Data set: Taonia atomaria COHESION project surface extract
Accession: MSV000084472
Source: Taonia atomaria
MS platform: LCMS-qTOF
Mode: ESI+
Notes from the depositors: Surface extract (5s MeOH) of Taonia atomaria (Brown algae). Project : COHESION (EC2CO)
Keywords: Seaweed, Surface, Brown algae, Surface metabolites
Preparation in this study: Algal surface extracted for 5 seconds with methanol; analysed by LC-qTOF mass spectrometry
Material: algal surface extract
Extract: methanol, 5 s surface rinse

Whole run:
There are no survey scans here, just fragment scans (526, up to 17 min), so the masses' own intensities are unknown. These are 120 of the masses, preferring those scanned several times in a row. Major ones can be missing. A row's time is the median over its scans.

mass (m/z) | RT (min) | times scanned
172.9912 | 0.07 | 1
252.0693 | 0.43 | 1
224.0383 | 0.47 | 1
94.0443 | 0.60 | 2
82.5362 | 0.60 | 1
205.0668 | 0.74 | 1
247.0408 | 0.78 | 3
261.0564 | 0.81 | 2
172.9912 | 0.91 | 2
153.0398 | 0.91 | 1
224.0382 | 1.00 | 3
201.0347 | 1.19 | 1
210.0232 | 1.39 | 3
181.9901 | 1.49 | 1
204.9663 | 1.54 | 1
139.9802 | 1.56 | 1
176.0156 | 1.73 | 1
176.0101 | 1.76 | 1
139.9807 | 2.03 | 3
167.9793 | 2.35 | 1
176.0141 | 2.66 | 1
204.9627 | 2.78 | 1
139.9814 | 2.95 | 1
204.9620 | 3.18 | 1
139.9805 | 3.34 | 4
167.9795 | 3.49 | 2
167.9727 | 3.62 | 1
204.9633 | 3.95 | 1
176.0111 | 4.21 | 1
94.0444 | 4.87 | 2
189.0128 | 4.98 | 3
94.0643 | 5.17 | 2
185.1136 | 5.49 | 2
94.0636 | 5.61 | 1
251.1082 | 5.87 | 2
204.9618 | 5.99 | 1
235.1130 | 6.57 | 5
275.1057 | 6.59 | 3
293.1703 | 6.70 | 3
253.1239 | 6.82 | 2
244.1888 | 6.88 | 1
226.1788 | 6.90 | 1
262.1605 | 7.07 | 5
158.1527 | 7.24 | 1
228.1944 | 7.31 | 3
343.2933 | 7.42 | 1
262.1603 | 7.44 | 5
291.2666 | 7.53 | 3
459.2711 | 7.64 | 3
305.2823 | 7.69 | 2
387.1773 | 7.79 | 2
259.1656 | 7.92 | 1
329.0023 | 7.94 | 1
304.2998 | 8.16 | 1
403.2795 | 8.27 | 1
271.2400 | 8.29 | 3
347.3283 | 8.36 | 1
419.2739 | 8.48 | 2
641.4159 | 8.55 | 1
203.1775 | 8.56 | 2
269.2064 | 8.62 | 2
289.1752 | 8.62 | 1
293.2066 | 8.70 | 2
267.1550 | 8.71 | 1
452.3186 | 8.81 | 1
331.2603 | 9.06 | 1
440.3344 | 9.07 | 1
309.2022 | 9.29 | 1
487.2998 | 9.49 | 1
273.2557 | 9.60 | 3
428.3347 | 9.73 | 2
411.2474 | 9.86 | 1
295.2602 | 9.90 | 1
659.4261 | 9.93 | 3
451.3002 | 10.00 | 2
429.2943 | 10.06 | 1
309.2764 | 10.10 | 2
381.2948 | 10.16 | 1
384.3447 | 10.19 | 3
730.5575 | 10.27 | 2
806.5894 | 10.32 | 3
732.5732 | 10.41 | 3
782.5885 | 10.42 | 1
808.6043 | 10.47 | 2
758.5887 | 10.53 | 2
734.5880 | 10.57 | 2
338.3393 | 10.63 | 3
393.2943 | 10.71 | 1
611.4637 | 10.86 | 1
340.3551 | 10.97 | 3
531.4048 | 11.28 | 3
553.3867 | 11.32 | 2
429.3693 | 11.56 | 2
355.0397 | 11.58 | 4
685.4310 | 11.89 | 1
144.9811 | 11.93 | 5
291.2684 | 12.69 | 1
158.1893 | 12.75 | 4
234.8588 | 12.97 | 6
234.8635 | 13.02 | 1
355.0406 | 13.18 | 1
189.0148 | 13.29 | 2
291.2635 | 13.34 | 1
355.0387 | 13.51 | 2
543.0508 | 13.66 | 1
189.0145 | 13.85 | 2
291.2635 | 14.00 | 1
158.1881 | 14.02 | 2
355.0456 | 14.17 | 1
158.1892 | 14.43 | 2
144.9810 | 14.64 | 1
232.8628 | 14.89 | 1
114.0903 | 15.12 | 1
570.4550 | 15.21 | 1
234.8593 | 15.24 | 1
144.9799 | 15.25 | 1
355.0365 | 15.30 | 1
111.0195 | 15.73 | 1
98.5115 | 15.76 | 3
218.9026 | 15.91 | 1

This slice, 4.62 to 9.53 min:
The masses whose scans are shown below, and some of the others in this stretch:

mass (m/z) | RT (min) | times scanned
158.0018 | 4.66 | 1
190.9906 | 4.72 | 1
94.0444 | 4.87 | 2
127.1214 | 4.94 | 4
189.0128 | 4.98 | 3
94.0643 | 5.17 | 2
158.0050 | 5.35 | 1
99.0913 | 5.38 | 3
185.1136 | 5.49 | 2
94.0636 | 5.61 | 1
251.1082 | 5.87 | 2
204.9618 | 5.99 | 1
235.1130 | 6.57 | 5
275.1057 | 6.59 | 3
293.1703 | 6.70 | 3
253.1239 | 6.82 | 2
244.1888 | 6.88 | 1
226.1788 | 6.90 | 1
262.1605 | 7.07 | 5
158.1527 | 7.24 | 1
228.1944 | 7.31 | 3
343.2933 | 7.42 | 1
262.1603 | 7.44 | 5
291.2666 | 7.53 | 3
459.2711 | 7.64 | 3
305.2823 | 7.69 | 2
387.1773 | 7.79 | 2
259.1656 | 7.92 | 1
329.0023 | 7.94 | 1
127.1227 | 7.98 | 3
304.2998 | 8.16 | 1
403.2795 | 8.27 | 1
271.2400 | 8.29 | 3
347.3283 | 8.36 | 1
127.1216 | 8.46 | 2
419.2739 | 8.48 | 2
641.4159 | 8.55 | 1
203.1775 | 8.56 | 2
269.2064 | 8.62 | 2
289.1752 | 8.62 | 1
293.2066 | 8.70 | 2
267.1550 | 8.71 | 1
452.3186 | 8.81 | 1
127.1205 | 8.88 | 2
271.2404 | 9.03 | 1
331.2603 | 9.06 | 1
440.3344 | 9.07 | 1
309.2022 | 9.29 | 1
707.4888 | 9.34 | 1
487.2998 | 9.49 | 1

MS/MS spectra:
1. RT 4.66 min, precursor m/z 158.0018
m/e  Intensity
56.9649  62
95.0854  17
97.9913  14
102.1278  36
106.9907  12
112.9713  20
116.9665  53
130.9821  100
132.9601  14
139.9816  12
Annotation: Reads as inorganic or metal-containing ion. (p = 0.80)

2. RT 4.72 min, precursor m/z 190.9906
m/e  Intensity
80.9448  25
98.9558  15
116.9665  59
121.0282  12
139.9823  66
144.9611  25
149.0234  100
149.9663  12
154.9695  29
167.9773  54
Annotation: Likely calcium adduct ion: CaC4H9NO3S+. (p = 0.61)

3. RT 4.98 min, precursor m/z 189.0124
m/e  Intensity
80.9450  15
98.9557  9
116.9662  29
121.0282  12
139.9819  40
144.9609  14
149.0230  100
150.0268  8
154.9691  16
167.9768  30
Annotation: Reads as inorganic or metal-containing ion. (p = 0.80)

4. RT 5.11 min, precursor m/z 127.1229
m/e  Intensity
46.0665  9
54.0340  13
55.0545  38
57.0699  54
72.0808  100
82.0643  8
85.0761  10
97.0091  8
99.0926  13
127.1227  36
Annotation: Likely formula C7H14N2 ([M+H]+, ion C7H15N2+). (p = 0.89).
Annotated peaks:
  m/z 127.1227 C7H15N2+ precursor
  m/z 99.0926 C5H11N2+ (loss of C2H4)
  m/z 85.0761 C4H9N2+ (loss of C3H6)
  m/z 82.0643 C5H8N+ (loss of C2H7N)
  m/z 72.0808 C4H10N+ (loss of C3H5N)
  m/z 57.0699 C4H9+ (loss of C3H6N2)
  m/z 55.0545 C4H7+ (loss of C3H8N2)
  m/z 54.0340 C3H4N+ (loss of C4H11N)

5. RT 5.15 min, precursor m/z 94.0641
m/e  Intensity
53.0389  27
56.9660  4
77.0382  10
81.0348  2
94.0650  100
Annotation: Composition C6H8N+; not identified further. (p = 1.00).
Annotated peaks:
  m/z 94.0650 C6H8N+ precursor
  m/z 77.0382 C6H5+ (loss of NH3)
  m/z 53.0389 C4H5+ (loss of C2H3N)

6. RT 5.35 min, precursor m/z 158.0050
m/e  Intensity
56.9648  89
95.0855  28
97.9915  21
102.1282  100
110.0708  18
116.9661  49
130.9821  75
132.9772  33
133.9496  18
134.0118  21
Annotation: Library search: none. No formula scored well.

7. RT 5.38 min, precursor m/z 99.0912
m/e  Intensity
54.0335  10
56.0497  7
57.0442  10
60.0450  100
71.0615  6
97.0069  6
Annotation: Likely formula C5H10N2 ([M+H]+, ion C5H11N2+). Some main peaks are unassigned, so the spectrum may be mixed.

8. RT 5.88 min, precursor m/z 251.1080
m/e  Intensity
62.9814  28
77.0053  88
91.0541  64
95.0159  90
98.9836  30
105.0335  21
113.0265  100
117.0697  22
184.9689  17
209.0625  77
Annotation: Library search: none. No formula scored well. Mass differences fit C3H6 to 209.0625. By mass alone: 117.0697 C9H9+, 91.0541 C7H7+.

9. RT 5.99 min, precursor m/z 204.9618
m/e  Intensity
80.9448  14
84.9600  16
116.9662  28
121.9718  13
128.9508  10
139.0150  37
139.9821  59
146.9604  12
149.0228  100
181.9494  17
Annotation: Reads as inorganic or metal-containing ion. (p = 0.65)

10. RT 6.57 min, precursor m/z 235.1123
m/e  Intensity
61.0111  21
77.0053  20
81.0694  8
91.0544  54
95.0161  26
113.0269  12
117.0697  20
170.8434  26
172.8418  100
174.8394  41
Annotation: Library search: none. No formula scored well. By mass alone: 117.0697 C9H9+, 91.0544 C7H7+, 81.0694 C6H9+.

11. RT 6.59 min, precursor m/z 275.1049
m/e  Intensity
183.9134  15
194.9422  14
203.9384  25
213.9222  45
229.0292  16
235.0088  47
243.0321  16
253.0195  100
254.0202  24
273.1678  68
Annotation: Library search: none. No formula scored well.

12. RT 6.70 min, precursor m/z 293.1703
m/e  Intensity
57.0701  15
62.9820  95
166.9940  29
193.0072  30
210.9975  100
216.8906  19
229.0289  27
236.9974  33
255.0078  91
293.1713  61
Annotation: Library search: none. No formula scored well. By mass alone: 57.0701 C4H9+.

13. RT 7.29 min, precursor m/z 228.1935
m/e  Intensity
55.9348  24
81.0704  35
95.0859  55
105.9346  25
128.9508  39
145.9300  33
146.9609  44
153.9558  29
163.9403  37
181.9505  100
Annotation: Likely formula C13H22O2 ([M+NH4]+, ion C13H26NO2+). Some main peaks are unassigned, so the spectrum may be mixed.

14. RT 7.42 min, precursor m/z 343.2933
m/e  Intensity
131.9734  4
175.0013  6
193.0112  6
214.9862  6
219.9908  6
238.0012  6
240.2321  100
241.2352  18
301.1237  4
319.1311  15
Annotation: Composition C19H39N2O3+; not identified further. (p = 1.00).
Annotated peaks:
  m/z 240.2321 C15H30NO+ (loss of C4H9NO2)

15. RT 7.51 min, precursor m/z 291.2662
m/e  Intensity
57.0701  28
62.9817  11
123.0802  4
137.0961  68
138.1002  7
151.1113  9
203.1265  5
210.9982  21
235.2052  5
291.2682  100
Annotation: Best ion formula, uncertain: C20H35O+. A better scan would help confirm this. (p = 0.77).
Annotated peaks:
  m/z 291.2682 C20H35O+ precursor
  m/z 235.2052 C16H27O+ (loss of C4H8)
  m/z 151.1113 C10H15O+ (loss of C10H20)
  m/z 137.0961 C9H13O+ (loss of C11H22)
  m/z 123.0802 C8H11O+ (loss of C12H24)
  m/z 57.0701 C4H9+

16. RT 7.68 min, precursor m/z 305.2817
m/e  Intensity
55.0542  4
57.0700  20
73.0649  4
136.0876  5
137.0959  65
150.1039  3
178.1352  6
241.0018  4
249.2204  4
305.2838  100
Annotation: Likely formula C21H36O ([M+H]+, ion C21H37O+). (p = 0.76).
Annotated peaks:
  m/z 305.2838 C21H37O+ precursor
  m/z 249.2204 C17H29O+ (loss of C4H8)
  m/z 137.0959 C9H13O+ (loss of C12H24)
  m/z 73.0649 C4H9O+
  m/z 57.0700 C4H9+
  m/z 55.0542 C4H7+

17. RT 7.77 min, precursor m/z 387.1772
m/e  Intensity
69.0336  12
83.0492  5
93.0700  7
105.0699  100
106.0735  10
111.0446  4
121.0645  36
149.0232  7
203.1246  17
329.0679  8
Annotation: Likely formula C22H26O6 ([M+H]+, ion C22H27O6+). (p = 0.73).
Structure candidates for C22H26O6 [M+H]+, most likely first:
  Cc1ccc(C2OC3COC(c4ccc(C)cc4)OC3C(C(O)CO)O2)cc1, p=34%
  Cc1ccccc1C1(C)OC2COC(c3ccccc3)OC2C(C(O)CO)O1, p=11%
  Cc1ccc(C2OCC(C(O)C(O)C3COC(c4ccc(C)cc4)O3)O2)cc1, p=6%
  CC1(c2ccccc2)OC2COC(C)(c3ccccc3)OC2C(C(O)CO)O1, p=5%
  Cc1ccc(C2OCC(C3OC(c4ccc(C)cc4)OC3C(O)CO)O2)cc1, p=4%
  none of these, p=40%
Annotated peaks:
  m/z 149.0232 C8H5O3+
  m/z 121.0645 C8H9O+
  m/z 111.0446 C6H7O2+
  m/z 105.0699 C8H9+
  m/z 93.0700 C7H9+
  m/z 83.0492 C5H7O+
  m/z 69.0336 C4H5O+

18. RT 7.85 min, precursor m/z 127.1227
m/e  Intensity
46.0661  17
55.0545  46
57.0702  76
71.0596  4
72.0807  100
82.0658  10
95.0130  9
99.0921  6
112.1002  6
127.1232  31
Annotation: Likely formula C7H14N2 ([M+H]+, ion C7H15N2+). (p = 0.89).
Annotated peaks:
  m/z 127.1232 C7H15N2+ precursor
  m/z 99.0921 C5H11N2+ (loss of C2H4)
  m/z 82.0658 C5H8N+ (loss of C2H7N)
  m/z 72.0807 C4H10N+ (loss of C3H5N)
  m/z 71.0596 C3H7N2+ (loss of C4H8)
  m/z 57.0702 C4H9+ (loss of C3H6N2)
  m/z 55.0545 C4H7+ (loss of C3H8N2)
  m/z 46.0661 C2H8N+ (loss of C5H7N)

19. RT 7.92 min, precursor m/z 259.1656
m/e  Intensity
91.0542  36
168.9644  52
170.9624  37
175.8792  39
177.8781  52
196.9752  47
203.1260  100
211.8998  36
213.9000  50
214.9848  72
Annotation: Best ion formula, uncertain: C15H24NaO2+. This ion alone may not settle the call. Some main peaks are unassigned, so the spectrum may be mixed.

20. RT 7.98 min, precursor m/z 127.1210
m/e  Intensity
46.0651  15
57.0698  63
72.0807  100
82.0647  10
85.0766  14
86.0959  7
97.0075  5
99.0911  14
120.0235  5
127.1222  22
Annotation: Best ion formula, uncertain: C7H15N2+. (p = 0.60).
Structure candidates for C7H14N2 [M+H]+, most likely first:
  CCN=C=NCC(C)C (in silico), p=7%
  N'-butyl-N-ethylmethanediimine, CCCCN=C=NCC, p=5%
  none of these, p=88%
Annotated peaks:
  m/z 127.1222 C7H15N2+ precursor
  m/z 99.0911 C5H11N2+ (loss of C2H4)
  m/z 86.0959 C5H12N+ (loss of C2H3N)
  m/z 85.0766 C4H9N2+ (loss of C3H6)
  m/z 82.0647 C5H8N+ (loss of C2H7N)
  m/z 72.0807 C4H10N+ (loss of C3H5N)
  m/z 57.0698 C4H9+ (loss of C3H6N2)
  m/z 46.0651 C2H8N+ (loss of C5H7N)

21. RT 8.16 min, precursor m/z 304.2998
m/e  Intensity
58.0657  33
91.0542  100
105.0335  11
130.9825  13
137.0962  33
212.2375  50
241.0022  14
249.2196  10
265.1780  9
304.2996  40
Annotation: Composition C21H38N+; not identified further. (p = 0.96). Likely class: Benzene and substituted derivatives. A better scan would help confirm this.
Annotated peaks:
  m/z 304.2996 C21H38N+ precursor
  m/z 212.2375 C14H30N+ (loss of C7H8)
  m/z 91.0542 C7H7+
  m/z 58.0657 C3H8N+

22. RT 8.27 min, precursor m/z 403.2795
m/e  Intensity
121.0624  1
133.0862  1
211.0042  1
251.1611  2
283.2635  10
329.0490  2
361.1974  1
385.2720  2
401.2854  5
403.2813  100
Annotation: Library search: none. No formula scored well. Mass differences fit H2O to 385.2720. By mass alone: 133.0862 C6H13O3+.

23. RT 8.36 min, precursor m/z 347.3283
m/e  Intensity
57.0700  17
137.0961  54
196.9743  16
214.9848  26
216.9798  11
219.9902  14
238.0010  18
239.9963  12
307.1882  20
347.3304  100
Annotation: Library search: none. No formula scored well. By mass alone: 57.0700 C4H9+.

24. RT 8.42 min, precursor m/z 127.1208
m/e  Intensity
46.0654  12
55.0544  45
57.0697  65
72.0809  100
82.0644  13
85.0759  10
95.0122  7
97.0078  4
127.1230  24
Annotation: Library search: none. No formula scored well. Mass differences fit C3H6 to 85.0759, C2H7N to 82.0644. By mass alone: 85.0759 C4H9N2+, 82.0644 C5H8N+, 57.0697 C4H9+, 46.0654 C2H8N+.

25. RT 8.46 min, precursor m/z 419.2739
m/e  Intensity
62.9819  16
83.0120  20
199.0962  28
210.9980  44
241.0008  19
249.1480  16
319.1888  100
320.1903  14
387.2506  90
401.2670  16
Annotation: Likely formula C23H40O5 ([M+Na]+, ion C23H40NaO5+). (p = 0.74).
Annotated peaks:
  m/z 401.2670 C23H38NaO4+ (loss of H2O)
  m/z 387.2506 C22H36NaO4+ (loss of CH4O)
  m/z 319.1888 C17H28NaO4+ (loss of C6H12O)
  m/z 249.1480 C15H21O3+
  m/z 199.0962 C10H15O4+
  m/z 83.0120 C4H3O2+

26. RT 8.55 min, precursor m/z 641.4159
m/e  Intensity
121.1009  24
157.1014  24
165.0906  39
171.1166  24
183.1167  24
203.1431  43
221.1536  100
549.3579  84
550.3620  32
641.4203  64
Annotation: Composition C42H57O5+; not identified further. (p = 0.95).
Structure candidates for C42H58O6 [M+H-H2O]+, most likely first:
  Fucoxanthin, CC(=O)OC1CC(C)(C)C(=C=CC(C)=CC=CC(C)=CC=CC=C(C)C=CC=C(C)C(=O)CC23OC2(C)CC(O)CC3(C)C)C(C)(O)C1, p=23%
  none of these, p=77%
Annotated peaks:
  m/z 641.4203 C42H57O5+ precursor
  m/z 549.3579 C35H49O5+ (loss of C7H8)
  m/z 221.1536 C14H21O2+
  m/z 203.1431 C14H19O+
  m/z 183.1167 C14H15+
  m/z 171.1166 C13H15+
  m/z 165.0906 C10H13O2+
  m/z 157.1014 C12H13+
  m/z 121.1009 C9H13+

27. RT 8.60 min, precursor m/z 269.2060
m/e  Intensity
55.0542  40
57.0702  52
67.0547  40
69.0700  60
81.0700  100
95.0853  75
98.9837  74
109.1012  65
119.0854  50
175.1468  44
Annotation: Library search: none. No formula scored well. By mass alone: 109.1012 C8H13+, 95.0853 C7H11+, 81.0700 C6H9+, 69.0700 C5H9+, 67.0547 C5H7+, 57.0702 C4H9+, 55.0542 C4H7+.

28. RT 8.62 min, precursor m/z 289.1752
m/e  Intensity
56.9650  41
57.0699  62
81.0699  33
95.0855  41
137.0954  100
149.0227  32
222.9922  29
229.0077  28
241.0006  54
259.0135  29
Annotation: Best ion formula, uncertain: C16H26NaO3+. (p = 0.51).
Annotated peaks:
  m/z 137.0954 C9H13O+ (loss of C7H13NaO2)
  m/z 95.0855 C7H11+ (loss of C9H15NaO3)
  m/z 81.0699 C6H9+
  m/z 57.0699 C4H9+

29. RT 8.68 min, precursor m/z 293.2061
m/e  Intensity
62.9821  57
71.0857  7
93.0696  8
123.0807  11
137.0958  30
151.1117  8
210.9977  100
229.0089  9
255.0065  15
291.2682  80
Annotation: Best ion formula, uncertain: C16H30NaO3+. This ion alone may not settle the call. Some main peaks are unassigned, so the spectrum may be mixed.

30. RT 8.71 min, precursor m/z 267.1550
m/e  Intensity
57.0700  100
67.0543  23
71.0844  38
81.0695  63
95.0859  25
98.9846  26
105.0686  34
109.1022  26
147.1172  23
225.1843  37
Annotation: Best ion formula, uncertain: C13H24NaO4+. (p = 0.66).
Annotated peaks:
  m/z 147.1172 C11H15+
  m/z 95.0859 C7H11+ (loss of C6H13NaO4)
  m/z 81.0695 C6H9+ (loss of C7H15NaO4)
  m/z 67.0543 C5H7+
  m/z 57.0700 C4H9+

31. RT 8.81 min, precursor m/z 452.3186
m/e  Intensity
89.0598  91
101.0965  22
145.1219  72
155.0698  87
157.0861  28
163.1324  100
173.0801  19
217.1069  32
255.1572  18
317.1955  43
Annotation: [M+NH4]+ of C22H42O8; best candidate, uncertain: Bis[2-(2-butoxyethoxy)ethyl] hexandioate, CCCCOCCOCCOC(=O)CCCCC(=O)OCCOCCOCCCC. (p = 0.70).
Structure candidates for C22H42O8 [M+NH4]+, most likely first:
  Bis[2-(2-butoxyethoxy)ethyl] hexandioate, CCCCOCCOCCOC(=O)CCCCC(=O)OCCOCCOCCCC, p=70%
  none of these, p=30%
Annotated peaks:
  m/z 217.1069 C10H17O5+
  m/z 173.0801 C8H13O4+
  m/z 163.1324 C8H19O3+
  m/z 157.0861 C8H13O3+
  m/z 155.0698 C8H11O3+
  m/z 145.1219 C8H17O2+
  m/z 101.0965 C6H13O+
  m/z 89.0598 C4H9O2+

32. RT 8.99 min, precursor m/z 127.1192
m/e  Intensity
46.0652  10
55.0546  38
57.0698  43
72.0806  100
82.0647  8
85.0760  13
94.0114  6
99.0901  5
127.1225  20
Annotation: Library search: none. No formula scored well. By mass alone: 46.0652 C2H8N+.

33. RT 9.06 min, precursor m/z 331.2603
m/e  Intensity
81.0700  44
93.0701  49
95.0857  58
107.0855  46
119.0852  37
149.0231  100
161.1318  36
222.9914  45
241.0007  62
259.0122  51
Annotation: Composition C22H35O2+; not identified further. (p = 0.99).
Annotated peaks:
  m/z 161.1318 C12H17+ (loss of C10H18O2)
  m/z 119.0852 C9H11+
  m/z 107.0855 C8H11+
  m/z 95.0857 C7H11+
  m/z 93.0701 C7H9+
  m/z 81.0700 C6H9+

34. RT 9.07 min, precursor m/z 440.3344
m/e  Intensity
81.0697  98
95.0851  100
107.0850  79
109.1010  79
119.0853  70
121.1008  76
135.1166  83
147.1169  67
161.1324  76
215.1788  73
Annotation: Best ion formula, uncertain: C25H46NO5+. A better scan would help confirm this. (p = 0.65).
Annotated peaks:
  m/z 215.1788 C16H23+
  m/z 161.1324 C12H17+
  m/z 147.1169 C11H15+
  m/z 135.1166 C10H15+
  m/z 121.1008 C9H13+
  m/z 119.0853 C9H11+
  m/z 109.1010 C8H13+
  m/z 107.0850 C8H11+
  m/z 95.0851 C7H11+
  m/z 81.0697 C6H9+

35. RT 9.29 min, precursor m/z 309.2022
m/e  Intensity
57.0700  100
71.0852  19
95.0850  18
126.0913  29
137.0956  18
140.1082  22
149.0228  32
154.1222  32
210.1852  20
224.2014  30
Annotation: Best ion formula, uncertain: C18H29O4+. The call may need more than this one scan.

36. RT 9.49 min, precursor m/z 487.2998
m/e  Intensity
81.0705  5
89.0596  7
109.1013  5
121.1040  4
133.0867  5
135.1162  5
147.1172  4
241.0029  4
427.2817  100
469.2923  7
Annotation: Likely formula C27H44O6 ([M+Na]+, ion C27H44NaO6+). (p = 0.84).
Annotated peaks:
  m/z 469.2923 C27H42NaO5+ (loss of H2O)
  m/z 427.2817 C25H40NaO4+ (loss of C2H4O2)
  m/z 147.1172 C11H15+
  m/z 135.1162 C10H15+
  m/z 109.1013 C8H13+
  m/z 81.0705 C6H9+

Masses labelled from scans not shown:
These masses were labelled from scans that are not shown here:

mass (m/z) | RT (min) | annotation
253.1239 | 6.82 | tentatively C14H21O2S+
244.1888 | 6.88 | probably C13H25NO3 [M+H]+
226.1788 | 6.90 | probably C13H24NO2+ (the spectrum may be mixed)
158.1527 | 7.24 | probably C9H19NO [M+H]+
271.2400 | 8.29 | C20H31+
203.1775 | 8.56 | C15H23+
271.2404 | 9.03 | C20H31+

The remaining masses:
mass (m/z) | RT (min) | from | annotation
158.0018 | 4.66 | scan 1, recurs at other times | probably an inorganic or metal-containing ion (perhaps background, or a peak's tail)
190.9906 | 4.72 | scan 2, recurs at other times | probably a calcium adduct ion (perhaps background, or a peak's tail)
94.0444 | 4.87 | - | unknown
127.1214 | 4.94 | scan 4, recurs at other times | probably C7H14N2 [M+H]+ (perhaps background, or a peak's tail)
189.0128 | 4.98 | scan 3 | probably an inorganic or metal-containing ion
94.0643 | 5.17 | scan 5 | C6H8N+
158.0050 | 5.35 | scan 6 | unknown
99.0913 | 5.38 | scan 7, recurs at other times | probably C5H10N2 [M+H]+ (the spectrum may be mixed) (perhaps background, or a peak's tail)
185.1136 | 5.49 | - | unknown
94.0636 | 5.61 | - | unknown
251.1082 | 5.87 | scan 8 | unknown
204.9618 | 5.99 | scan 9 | probably an inorganic or metal-containing ion
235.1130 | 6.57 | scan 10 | unknown
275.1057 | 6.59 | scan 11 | unknown
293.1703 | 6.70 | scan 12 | unknown
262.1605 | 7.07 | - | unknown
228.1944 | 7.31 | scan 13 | probably C13H22O2 [M+NH4]+ (the spectrum may be mixed)
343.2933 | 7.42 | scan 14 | C19H39N2O3+
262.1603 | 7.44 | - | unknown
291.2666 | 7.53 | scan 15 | tentatively C20H35O+
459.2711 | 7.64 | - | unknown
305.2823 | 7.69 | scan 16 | probably C21H36O [M+H]+
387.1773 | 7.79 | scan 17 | probably C22H26O6 [M+H]+
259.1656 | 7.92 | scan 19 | tentatively C15H24NaO2+ (the spectrum may be mixed)
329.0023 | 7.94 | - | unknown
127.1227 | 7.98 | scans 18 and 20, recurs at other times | probably C7H14N2 [M+H]+ (perhaps background, or a peak's tail)
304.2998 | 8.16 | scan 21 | probably C21H38N+
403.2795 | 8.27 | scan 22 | unknown
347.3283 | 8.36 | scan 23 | unknown
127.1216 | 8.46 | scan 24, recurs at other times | unknown (perhaps background, or a peak's tail)
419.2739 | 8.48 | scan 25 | probably C23H40O5 [M+Na]+
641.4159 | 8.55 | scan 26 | C42H57O5+
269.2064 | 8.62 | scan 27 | unknown
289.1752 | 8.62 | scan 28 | tentatively C16H26NaO3+
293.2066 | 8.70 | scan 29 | tentatively C16H30NaO3+ (the spectrum may be mixed)
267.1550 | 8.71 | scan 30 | tentatively C13H24NaO4+
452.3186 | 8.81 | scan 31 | tentatively Bis[2-(2-butoxyethoxy)ethyl] hexandioate, C22H42O8 [M+NH4]+, usually a lab contaminant
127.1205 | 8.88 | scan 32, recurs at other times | unknown (perhaps background, or a peak's tail)
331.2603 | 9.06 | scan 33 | C22H35O2+
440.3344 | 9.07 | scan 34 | tentatively C25H46NO5+
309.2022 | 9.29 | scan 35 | tentatively C18H29O4+
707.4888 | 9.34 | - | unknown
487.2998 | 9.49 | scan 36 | probably C27H44O6 [M+Na]+